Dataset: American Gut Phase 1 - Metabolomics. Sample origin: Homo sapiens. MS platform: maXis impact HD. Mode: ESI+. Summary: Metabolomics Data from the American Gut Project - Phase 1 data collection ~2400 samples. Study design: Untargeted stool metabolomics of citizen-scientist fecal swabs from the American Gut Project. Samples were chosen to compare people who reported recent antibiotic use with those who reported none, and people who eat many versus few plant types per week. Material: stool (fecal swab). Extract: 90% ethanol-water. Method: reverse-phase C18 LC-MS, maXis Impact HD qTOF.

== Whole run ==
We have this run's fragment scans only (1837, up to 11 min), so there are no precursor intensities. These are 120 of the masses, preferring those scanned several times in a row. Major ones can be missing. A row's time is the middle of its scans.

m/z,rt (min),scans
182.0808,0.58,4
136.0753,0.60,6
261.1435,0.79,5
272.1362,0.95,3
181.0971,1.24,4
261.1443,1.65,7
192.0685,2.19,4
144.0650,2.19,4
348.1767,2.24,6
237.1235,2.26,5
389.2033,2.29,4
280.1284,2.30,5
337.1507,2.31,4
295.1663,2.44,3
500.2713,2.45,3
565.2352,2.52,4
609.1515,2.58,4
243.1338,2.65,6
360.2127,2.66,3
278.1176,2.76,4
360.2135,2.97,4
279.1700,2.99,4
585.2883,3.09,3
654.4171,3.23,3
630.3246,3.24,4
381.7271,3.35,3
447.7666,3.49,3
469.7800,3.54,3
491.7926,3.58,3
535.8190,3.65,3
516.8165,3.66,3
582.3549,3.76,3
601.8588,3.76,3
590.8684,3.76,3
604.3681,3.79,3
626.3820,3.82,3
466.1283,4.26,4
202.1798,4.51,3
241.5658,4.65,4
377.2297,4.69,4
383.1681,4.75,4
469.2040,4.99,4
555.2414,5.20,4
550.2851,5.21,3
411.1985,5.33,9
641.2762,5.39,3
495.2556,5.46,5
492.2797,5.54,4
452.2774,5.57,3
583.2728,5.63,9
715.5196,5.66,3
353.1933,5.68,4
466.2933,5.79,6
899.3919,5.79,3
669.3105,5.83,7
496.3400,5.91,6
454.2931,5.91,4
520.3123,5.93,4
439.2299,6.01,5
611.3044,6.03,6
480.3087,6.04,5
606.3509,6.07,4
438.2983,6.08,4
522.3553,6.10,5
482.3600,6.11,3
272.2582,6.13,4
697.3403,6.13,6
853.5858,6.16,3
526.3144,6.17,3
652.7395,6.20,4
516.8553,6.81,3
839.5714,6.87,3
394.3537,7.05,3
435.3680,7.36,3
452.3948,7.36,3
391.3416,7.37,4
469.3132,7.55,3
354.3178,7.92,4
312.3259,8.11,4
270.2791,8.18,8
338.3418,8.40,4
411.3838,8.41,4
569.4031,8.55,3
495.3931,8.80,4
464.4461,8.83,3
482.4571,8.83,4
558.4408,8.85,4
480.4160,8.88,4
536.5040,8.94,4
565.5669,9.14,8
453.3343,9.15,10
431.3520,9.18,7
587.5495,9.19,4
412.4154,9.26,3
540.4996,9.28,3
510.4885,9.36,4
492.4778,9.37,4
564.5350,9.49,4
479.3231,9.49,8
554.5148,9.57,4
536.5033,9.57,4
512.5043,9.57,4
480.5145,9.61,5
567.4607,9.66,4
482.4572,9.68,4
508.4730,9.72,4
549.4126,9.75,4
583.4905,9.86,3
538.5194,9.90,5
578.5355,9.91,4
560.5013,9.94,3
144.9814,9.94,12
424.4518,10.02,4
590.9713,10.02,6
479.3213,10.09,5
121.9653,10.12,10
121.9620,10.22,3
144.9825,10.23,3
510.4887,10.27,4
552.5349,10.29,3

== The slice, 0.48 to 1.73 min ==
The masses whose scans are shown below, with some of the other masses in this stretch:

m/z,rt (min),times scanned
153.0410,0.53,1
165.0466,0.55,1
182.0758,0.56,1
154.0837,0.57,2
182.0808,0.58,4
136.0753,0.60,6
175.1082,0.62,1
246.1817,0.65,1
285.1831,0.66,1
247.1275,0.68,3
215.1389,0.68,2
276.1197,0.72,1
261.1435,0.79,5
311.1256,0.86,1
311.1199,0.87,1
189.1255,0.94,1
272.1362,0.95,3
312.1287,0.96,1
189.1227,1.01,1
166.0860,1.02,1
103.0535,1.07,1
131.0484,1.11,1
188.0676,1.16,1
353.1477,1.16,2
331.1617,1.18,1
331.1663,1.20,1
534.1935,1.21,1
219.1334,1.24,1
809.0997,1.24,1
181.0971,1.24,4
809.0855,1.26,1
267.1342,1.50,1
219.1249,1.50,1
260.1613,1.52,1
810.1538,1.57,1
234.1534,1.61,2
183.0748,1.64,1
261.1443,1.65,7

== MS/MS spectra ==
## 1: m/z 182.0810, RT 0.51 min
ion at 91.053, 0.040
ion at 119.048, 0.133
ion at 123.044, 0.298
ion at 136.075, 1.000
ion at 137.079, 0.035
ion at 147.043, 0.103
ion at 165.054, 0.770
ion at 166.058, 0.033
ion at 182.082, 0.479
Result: [M+H]+ of Tyrosine (C9H11NO3); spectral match. NC(Cc1ccc(O)cc1)C(=O)O.
Peaks:
- 91.053 = C7H7+ (C2H5NO3 lost)
- 123.044 = C7H7O2+ (C2H5NO lost)
- 136.075 = C8H10NO+ (CH2O2 lost)
- 147.043 = C9H7O2+ (H2O + NH3 lost)
- 165.054 = C9H9O3+ (NH3 lost)
- 182.082 = precursor

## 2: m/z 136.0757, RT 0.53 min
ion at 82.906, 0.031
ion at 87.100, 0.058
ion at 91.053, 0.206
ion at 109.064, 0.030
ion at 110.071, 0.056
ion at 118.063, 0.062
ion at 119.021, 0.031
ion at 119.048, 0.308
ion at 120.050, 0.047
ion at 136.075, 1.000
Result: Ion formula C8H10NO+; adduct and structure open. A better scan would help confirm this.

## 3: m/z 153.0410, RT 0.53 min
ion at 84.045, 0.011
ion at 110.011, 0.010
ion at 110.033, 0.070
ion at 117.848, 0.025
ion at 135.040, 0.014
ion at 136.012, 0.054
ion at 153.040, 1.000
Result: Tentatively Oxypurinol, O=c1nc2[nH][nH]cc-2c(=O)[nH]1 (C5H4N4O2, [M+H]+).

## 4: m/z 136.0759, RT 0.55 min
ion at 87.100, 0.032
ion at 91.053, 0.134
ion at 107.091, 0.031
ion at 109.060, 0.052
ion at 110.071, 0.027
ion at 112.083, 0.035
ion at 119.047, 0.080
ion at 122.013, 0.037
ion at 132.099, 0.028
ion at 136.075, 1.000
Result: Ion formula C8H10NO+; adduct and structure open. A better scan would help confirm this.

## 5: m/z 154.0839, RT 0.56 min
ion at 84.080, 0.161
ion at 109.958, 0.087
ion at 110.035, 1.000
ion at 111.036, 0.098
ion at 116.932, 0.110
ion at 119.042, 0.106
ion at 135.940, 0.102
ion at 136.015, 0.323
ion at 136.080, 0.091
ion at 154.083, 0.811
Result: Best ion formula, uncertain: C6H13NNaO2+. This ion alone may not settle the call.

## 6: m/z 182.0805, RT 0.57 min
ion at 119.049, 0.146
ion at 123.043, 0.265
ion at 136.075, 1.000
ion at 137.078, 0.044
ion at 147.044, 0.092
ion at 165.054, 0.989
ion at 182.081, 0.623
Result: [M+H]+ of Tyrosine (C9H11NO3); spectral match. NC(Cc1ccc(O)cc1)C(=O)O.
Peaks:
- 119.049 = C8H7O+ (CH5NO2 lost)
- 123.043 = C7H7O2+ (C2H5NO lost)
- 136.075 = C8H10NO+ (CH2O2 lost)
- 147.044 = C9H7O2+ (H2O + NH3 lost)
- 165.054 = C9H9O3+ (NH3 lost)
- 182.081 = precursor

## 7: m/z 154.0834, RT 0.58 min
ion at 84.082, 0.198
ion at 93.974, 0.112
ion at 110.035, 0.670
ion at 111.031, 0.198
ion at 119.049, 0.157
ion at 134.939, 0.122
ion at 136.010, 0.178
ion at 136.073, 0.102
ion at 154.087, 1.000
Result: Best ion formula, uncertain: C6H13NNaO2+. This ion alone may not settle the call.

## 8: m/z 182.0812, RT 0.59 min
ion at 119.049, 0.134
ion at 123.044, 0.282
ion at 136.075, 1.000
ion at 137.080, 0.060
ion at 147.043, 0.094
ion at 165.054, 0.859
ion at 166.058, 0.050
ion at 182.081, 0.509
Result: [M+H]+, C9H11NO3, O=C(O)C(N)Cc1ccc(O)cc1, Tyrosine [level 2].
Peaks:
- 119.049 = C8H7O+ (CH5NO2 lost)
- 123.044 = C7H7O2+ (C2H5NO lost)
- 136.075 = C8H10NO+ (CH2O2 lost)
- 147.043 = C9H7O2+ (H2O + NH3 lost)
- 165.054 = C9H9O3+ (NH3 lost)
- 182.081 = precursor

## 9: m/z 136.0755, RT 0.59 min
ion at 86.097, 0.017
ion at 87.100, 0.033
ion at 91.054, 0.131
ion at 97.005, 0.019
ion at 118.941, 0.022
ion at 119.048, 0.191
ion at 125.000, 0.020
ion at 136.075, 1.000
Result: Ion formula C8H10NO+; adduct and structure open. Possibly formed in the source. Estimated probability 1.00.
Peaks:
- 91.054 = C7H7+ (CH3NO lost)
- 119.048 = C8H7O+ (NH3 lost)
- 136.075 = precursor

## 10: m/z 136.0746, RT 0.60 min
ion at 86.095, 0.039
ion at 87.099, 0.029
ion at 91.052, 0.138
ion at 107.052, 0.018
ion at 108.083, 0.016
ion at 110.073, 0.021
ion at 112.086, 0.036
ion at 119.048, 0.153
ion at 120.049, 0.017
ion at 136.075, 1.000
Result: Neutral losses: NH3 to 119.048, CH3NO to 91.052.

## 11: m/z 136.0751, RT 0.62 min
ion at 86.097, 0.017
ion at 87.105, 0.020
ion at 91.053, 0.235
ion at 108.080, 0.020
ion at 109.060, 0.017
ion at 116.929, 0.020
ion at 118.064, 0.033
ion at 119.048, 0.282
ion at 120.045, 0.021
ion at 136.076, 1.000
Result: Ion formula C8H10NO+; adduct and structure open. A better scan would help confirm this.

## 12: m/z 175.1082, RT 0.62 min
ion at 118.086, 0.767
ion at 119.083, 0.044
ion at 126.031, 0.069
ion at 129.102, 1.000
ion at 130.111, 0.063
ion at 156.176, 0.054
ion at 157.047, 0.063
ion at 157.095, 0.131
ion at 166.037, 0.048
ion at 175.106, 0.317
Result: Tentatively Gly-Val, CC(C)C(NC(=O)CN)C(=O)O or a related isomer (C7H14N2O3, [M+H]+). Estimated probability 0.60.
Peaks:
- 118.086 = C5H12NO2+ (C2H3NO lost)
- 129.102 = C6H13N2O+ (CH2O2 lost)
- 175.106 = precursor

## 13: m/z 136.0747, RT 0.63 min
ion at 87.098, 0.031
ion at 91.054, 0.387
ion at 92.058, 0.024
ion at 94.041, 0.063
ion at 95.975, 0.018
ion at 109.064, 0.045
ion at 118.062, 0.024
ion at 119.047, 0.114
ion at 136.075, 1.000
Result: Ion formula C8H10NO+; adduct and structure open. Possibly formed in the source. Estimated probability 1.00.
Peaks:
- 91.054 = C7H7+ (CH3NO lost)
- 94.041 = C6H6O+•
- 109.064 = C7H9O+ (HCN lost)
- 136.075 = precursor

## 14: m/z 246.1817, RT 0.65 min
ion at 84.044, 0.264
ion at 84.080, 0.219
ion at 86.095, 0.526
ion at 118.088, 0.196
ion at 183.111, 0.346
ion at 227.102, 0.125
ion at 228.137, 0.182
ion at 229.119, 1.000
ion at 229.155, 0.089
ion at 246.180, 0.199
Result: Low-mass fragments fit 84.080 C5H10N+, 84.044 C4H6NO+. Commonly read as 84.080 (lysine or pipecolate immonium), 84.044 (glutamate or glutamine fragment), though other structures fit.

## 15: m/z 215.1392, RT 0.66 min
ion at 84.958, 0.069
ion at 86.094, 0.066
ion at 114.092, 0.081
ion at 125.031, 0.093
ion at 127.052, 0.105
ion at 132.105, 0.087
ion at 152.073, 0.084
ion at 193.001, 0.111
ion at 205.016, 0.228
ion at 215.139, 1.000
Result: Best ion formula, uncertain: C10H19N2O3+. A better scan would help confirm this.

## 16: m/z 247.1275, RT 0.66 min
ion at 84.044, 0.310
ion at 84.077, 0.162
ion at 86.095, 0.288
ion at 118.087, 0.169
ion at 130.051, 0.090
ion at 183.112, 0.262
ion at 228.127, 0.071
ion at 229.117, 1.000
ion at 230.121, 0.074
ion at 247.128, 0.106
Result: C10H19N2O5+; most likely C10H18N2O5 as [M+H]+. No structure assigned. A better scan would help confirm this. Estimated probability 0.79.
Possible structures for C10H18N2O5 [M+H]+ (probability):
- gamma-glutamylvaline, CC(C)C(NC(=O)CCC(N)C(=O)O)C(=O)O, p=0.31
- 2-amino-5-[[(1S)-1-carboxybutyl]amino]-5-oxopentanoic acid, CCCC(NC(=O)CCC(N)C(=O)O)C(=O)O, p=0.15
- not listed, p=0.54
Peaks:
- 84.044 = C4H6NO+ (C6H13NO4 lost)
- 86.095 = C5H12N+ (C5H7NO5 lost)
- 118.087 = C5H12NO2+ (C5H7NO3 lost)
- 183.112 = C9H15N2O2+ (CH2O2 + H2O lost)
- 229.117 = C10H17N2O4+ (H2O lost)
- 247.128 = precursor

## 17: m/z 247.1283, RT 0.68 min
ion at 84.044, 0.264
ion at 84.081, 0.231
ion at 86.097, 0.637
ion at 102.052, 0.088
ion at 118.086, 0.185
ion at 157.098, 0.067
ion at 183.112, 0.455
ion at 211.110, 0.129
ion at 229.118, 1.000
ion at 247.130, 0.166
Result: Tentatively H-glu-val-oh, CC(C)C(NC(=O)C(N)CCC(=O)O)C(=O)O or a related isomer (C10H18N2O5, [M+H]+). Estimated probability 0.51.
Peaks:
- 84.044 = C4H6NO+ (C6H13NO4 lost)
- 84.081 = C5H10N+ (C5H9NO5 lost)
- 86.097 = C5H12N+ (C5H7NO5 lost)
- 118.086 = C5H12NO2+ (C5H7NO3 lost)
- 157.098 = C7H13N2O2+ (C3H6O3 lost)
- 183.112 = C9H15N2O2+ (CH2O2 + H2O lost)
- 229.118 = C10H17N2O4+ (H2O lost)
- 247.130 = precursor

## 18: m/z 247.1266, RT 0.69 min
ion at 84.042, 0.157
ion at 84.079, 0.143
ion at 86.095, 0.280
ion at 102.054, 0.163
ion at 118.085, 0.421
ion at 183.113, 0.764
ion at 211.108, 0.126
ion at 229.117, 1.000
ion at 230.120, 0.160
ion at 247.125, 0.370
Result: Low-mass fragments fit 118.085 C5H12NO2+, 102.054 C4H8NO2+, 86.095 C5H12N+. Commonly read as 86.095 (leucine or isoleucine immonium), though other structures fit.

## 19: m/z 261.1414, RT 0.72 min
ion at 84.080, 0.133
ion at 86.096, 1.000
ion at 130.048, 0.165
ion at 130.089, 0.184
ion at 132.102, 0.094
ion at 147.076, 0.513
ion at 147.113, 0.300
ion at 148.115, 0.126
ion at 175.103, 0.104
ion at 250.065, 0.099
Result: Low-mass fragments fit 132.102 C6H14NO2+, 86.096 C5H12N+, 84.080 C5H10N+. Commonly read as 86.096 (leucine or isoleucine immonium), though other structures fit.

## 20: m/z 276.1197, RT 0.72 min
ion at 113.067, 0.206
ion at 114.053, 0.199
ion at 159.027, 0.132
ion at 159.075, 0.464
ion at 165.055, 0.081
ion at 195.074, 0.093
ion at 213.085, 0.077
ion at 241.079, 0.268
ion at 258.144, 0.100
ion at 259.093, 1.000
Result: C10H18N3O6+; most likely C10H17N3O6 as [M+H]+. No structure assigned.

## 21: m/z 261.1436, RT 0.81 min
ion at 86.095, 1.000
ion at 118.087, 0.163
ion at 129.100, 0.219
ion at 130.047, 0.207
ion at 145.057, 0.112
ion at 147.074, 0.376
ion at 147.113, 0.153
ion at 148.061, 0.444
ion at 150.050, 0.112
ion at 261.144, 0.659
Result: Best ion formula, uncertain: C11H21N2O5+.

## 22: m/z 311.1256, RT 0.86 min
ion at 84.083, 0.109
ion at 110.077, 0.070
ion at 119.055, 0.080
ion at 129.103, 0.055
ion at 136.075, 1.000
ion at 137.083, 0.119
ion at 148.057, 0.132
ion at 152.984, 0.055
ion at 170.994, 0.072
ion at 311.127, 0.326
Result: Tentatively Glutamyltyrosine, NC(CCC(=O)NC(Cc1ccc(O)cc1)C(=O)O)C(=O)O (C14H18N2O6, [M+H]+). A better scan would help confirm this. Estimated probability 0.60.
Possible structures for C14H18N2O6 [M+H]+ (probability):
- Glutamyltyrosine, NC(CCC(=O)NC(Cc1ccc(O)cc1)C(=O)O)C(=O)O, p=0.60
- alpha-Glutamyl-Tyrosine, NC(CCC(=O)O)C(=O)NC(Cc1ccc(O)cc1)C(=O)O, p=0.03
- not listed, p=0.37
Peaks:
- 136.075 = C8H10NO+ (C6H9NO5 lost)
- 137.083 = C8H11NO+•

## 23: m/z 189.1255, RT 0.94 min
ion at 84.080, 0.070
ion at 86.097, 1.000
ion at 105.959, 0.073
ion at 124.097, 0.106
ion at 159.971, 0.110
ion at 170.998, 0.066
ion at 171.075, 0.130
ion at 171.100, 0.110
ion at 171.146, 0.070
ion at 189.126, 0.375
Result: Low-mass fragments fit 86.097 C5H12N+. Commonly read as 86.097 (leucine or isoleucine immonium), though other structures fit.

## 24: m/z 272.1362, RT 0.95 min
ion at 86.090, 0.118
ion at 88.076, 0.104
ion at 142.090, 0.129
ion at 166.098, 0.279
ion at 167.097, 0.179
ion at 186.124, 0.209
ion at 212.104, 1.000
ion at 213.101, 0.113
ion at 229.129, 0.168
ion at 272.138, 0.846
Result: Neutral losses: HNCO to 229.129. Low-mass fragments fit 88.076 C4H10NO+.

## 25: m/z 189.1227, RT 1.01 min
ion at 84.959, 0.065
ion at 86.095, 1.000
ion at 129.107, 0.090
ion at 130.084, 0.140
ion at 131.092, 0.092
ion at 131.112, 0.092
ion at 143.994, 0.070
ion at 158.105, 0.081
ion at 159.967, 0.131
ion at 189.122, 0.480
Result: Best ion formula, uncertain: C8H17N2O3+. A better scan would help confirm this.

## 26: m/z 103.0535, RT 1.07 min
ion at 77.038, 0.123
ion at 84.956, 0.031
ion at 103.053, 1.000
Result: Ion formula C8H7+; adduct and structure open. A better scan would help confirm this. Estimated probability 0.98.
Peaks:
- 77.038 = C6H5+ (C2H2 lost)
- 103.053 = precursor

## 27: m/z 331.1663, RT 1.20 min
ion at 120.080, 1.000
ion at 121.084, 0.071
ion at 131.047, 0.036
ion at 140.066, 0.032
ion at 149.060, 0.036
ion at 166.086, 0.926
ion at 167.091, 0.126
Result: Ion formula C18H23N2O4+; adduct and structure open. Estimated probability 1.00. Class: Carboxylic acids and derivatives.
Peaks:
- 120.080 = C8H10N+
- 166.086 = C9H12NO2+ (C9H11NO2 lost)

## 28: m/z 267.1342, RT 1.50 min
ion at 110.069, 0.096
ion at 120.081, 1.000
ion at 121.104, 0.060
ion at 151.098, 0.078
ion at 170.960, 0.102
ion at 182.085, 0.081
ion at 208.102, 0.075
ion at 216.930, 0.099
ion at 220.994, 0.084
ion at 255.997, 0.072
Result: Low-mass fragments fit 120.081 C8H10N+. Commonly read as 120.081 (phenylalanine immonium), though other structures fit. Tentative formulas, best first: C13H19N2O4+, score 0.18.

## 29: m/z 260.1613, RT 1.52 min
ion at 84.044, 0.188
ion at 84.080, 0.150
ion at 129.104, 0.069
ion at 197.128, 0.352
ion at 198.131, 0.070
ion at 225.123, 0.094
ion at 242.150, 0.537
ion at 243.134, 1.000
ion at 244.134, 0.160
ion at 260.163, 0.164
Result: C11H22N3O4+; most likely C11H21N3O4 as [M+H]+. No structure assigned. Estimated probability 0.96.
Peaks:
- 84.044 = C4H6NO+ (C7H16N2O3 lost)
- 84.080 = C5H10N+ (C6H12N2O4 lost)
- 197.128 = C10H17N2O2+ (CH5NO2 lost)
- 225.123 = C11H17N2O3+ (H2O + NH3 lost)
- 242.150 = C11H20N3O3+ (H2O lost)
- 243.134 = C11H19N2O4+ (NH3 lost)
- 260.163 = precursor

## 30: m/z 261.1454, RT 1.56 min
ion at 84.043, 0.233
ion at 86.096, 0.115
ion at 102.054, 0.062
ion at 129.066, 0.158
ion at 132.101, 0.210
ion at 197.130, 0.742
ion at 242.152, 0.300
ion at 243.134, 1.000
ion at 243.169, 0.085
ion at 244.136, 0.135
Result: Tentatively gamma-Glutamylleucine, CC(C)CC(NC(=O)CCC(N)C(=O)O)C(=O)O or a related isomer (C11H20N2O5, [M+H]+). Estimated probability 0.65. Class: Carboxylic acids and derivatives. A better scan would help confirm this.
Possible structures for C11H20N2O5 [M+H]+ (probability):
- gamma-Glutamylleucine, CC(C)CC(NC(=O)CCC(N)C(=O)O)C(=O)O, p=0.36
- gamma-Glu-Ile, CCC(C)C(NC(=O)CCC(N)C(=O)O)C(=O)O, p=0.08
- Glu-Leu, CC(C)CC(NC(=O)C(N)CCC(=O)O)C(=O)O, p=0.03
- 2-[[(4S)-4-amino-4-carboxybutanoyl]amino]hexanoic acid, CCCCC(NC(=O)CCC(N)C(=O)O)C(=O)O, p=0.03
- not listed, p=0.50
Peaks:
- 84.043 = C4H6NO+ (C7H15NO4 lost)
- 86.096 = C5H12N+ (C6H9NO5 lost)
- 102.054 = C4H8NO2+ (C7H13NO3 lost)
- 129.066 = C5H9N2O2+ (C6H12O3 lost)
- 132.101 = C6H14NO2+ (C5H7NO3 lost)
- 243.134 = C11H19N2O4+ (H2O lost)

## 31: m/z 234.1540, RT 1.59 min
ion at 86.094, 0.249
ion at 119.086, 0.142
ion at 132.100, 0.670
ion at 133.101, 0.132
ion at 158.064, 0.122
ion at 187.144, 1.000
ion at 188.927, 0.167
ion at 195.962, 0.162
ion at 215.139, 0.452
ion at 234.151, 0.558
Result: Not annotated.

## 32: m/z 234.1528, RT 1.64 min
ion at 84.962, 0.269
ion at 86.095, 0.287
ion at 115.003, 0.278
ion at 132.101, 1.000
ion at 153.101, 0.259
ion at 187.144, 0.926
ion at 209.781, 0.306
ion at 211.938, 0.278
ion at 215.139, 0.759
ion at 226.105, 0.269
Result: Low-mass fragments fit 86.095 C5H12N+. Commonly read as 86.095 (leucine or isoleucine immonium), though other structures fit.

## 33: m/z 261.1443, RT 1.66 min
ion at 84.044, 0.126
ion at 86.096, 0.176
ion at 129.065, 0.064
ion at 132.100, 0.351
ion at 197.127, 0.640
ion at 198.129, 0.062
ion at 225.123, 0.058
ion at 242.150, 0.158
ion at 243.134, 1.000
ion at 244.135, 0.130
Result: Tentatively Glu-Leu, CC(C)CC(NC(=O)C(N)CCC(=O)O)C(=O)O or a related isomer (C11H20N2O5, [M+H]+). Estimated probability 0.50.
Possible structures for C11H20N2O5 [M+H]+ (probability):
- Glu-Leu, CC(C)CC(NC(=O)C(N)CCC(=O)O)C(=O)O, p=0.18
- glutamylisoleucine, CCC(C)C(NC(=O)C(N)CCC(=O)O)C(=O)O, p=0.14
- gamma-Glutamylleucine, CC(C)CC(NC(=O)CCC(N)C(=O)O)C(=O)O, p=0.05
- not listed, p=0.63
Peaks:
- 84.044 = C4H6NO+ (C7H15NO4 lost)
- 86.096 = C5H12N+ (C6H9NO5 lost)
- 129.065 = C5H9N2O2+ (C6H12O3 lost)
- 197.127 = C10H17N2O2+ (CH2O2 + H2O lost)
- 225.123 = C11H17N2O3+ (2 H2O lost)
- 243.134 = C11H19N2O4+ (H2O lost)

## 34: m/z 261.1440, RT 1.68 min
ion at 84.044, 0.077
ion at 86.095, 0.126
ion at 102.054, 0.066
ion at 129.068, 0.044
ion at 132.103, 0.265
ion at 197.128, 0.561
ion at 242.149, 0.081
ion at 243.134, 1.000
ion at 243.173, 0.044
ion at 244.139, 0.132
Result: Tentatively gamma-Glutamylleucine, CC(C)CC(NC(=O)CCC(N)C(=O)O)C(=O)O or a related isomer (C11H20N2O5, [M+H]+). Estimated probability 0.54. Class: Carboxylic acids and derivatives. A better scan would help confirm this.
Possible structures for C11H20N2O5 [M+H]+ (probability):
- gamma-Glutamylleucine, CC(C)CC(NC(=O)CCC(N)C(=O)O)C(=O)O, p=0.37
- gamma-Glu-Ile, CCC(C)C(NC(=O)CCC(N)C(=O)O)C(=O)O, p=0.16
- 2-[[(4S)-4-amino-4-carboxybutanoyl]amino]hexanoic acid, CCCCC(NC(=O)CCC(N)C(=O)O)C(=O)O, p=0.07
- Glu-Leu, CC(C)CC(NC(=O)C(N)CCC(=O)O)C(=O)O, p=0.04
- not listed, p=0.36
Peaks:
- 84.044 = C4H6NO+ (C7H15NO4 lost)
- 86.095 = C5H12N+ (C6H9NO5 lost)
- 102.054 = C4H8NO2+ (C7H13NO3 lost)
- 197.128 = C10H17N2O2+ (CH2O2 + H2O lost)
- 243.134 = C11H19N2O4+ (H2O lost)

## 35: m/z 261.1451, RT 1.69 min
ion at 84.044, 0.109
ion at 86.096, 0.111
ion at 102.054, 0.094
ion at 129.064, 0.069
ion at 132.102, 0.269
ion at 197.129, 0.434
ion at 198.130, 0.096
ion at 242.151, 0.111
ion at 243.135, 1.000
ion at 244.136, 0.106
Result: C11H21N2O5+; most likely C11H20N2O5 as [M+H]+. No structure assigned. Estimated probability 0.96. Class: Carboxylic acids and derivatives.
Possible structures for C11H20N2O5 [M+H]+ (probability):
- Glu-Leu, CC(C)CC(NC(=O)C(N)CCC(=O)O)C(=O)O, p=0.18
- glutamylisoleucine, CCC(C)C(NC(=O)C(N)CCC(=O)O)C(=O)O, p=0.05
- not listed, p=0.77
Peaks:
- 84.044 = C4H6NO+ (C7H15NO4 lost)
- 86.096 = C5H12N+ (C6H9NO5 lost)
- 102.054 = C4H8NO2+ (C7H13NO3 lost)
- 129.064 = C5H9N2O2+ (C6H12O3 lost)
- 132.102 = C6H14NO2+ (C5H7NO3 lost)
- 197.129 = C10H17N2O2+ (CH2O2 + H2O lost)
- 243.135 = C11H19N2O4+ (H2O lost)

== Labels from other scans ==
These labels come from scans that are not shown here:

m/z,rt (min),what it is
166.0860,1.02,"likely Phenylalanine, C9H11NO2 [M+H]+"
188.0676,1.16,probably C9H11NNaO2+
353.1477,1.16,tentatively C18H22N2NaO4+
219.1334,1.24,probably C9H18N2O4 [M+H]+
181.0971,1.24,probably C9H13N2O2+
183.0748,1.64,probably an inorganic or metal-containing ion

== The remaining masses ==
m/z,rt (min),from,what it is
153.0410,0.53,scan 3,"tentatively Oxypurinol, C5H4N4O2 [M+H]+"
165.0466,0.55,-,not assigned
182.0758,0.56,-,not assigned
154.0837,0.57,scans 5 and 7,tentatively C6H13NNaO2+
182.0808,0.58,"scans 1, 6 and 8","putatively Tyrosine, C9H11NO3 [M+H]+"
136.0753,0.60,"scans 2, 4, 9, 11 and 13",probably C8H10NO+
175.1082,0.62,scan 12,"tentatively Gly-Val or an isomer, C7H14N2O3 [M+H]+"
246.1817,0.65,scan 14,not assigned
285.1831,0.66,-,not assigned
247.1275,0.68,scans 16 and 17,"tentatively H-glu-val-oh or an isomer, C10H18N2O5 [M+H]+"
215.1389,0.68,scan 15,tentatively C10H19N2O3+
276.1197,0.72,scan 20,probably C10H17N3O6 [M+H]+
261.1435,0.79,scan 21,tentatively C11H21N2O5+
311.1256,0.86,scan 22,"tentatively Glutamyltyrosine, C14H18N2O6 [M+H]+"
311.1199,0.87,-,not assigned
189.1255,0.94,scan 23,not assigned
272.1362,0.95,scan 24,not assigned
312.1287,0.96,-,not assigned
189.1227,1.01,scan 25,tentatively C8H17N2O3+
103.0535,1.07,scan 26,probably C8H7+
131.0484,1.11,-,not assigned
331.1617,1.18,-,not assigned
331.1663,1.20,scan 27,C18H23N2O4+
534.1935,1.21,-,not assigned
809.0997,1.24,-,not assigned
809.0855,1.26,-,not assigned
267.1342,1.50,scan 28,not assigned
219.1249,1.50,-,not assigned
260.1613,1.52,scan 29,probably C11H21N3O4 [M+H]+
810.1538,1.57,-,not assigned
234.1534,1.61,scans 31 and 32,not assigned
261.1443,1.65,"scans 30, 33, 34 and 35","tentatively gamma-Glutamylleucine or an isomer, C11H20N2O5 [M+H]+"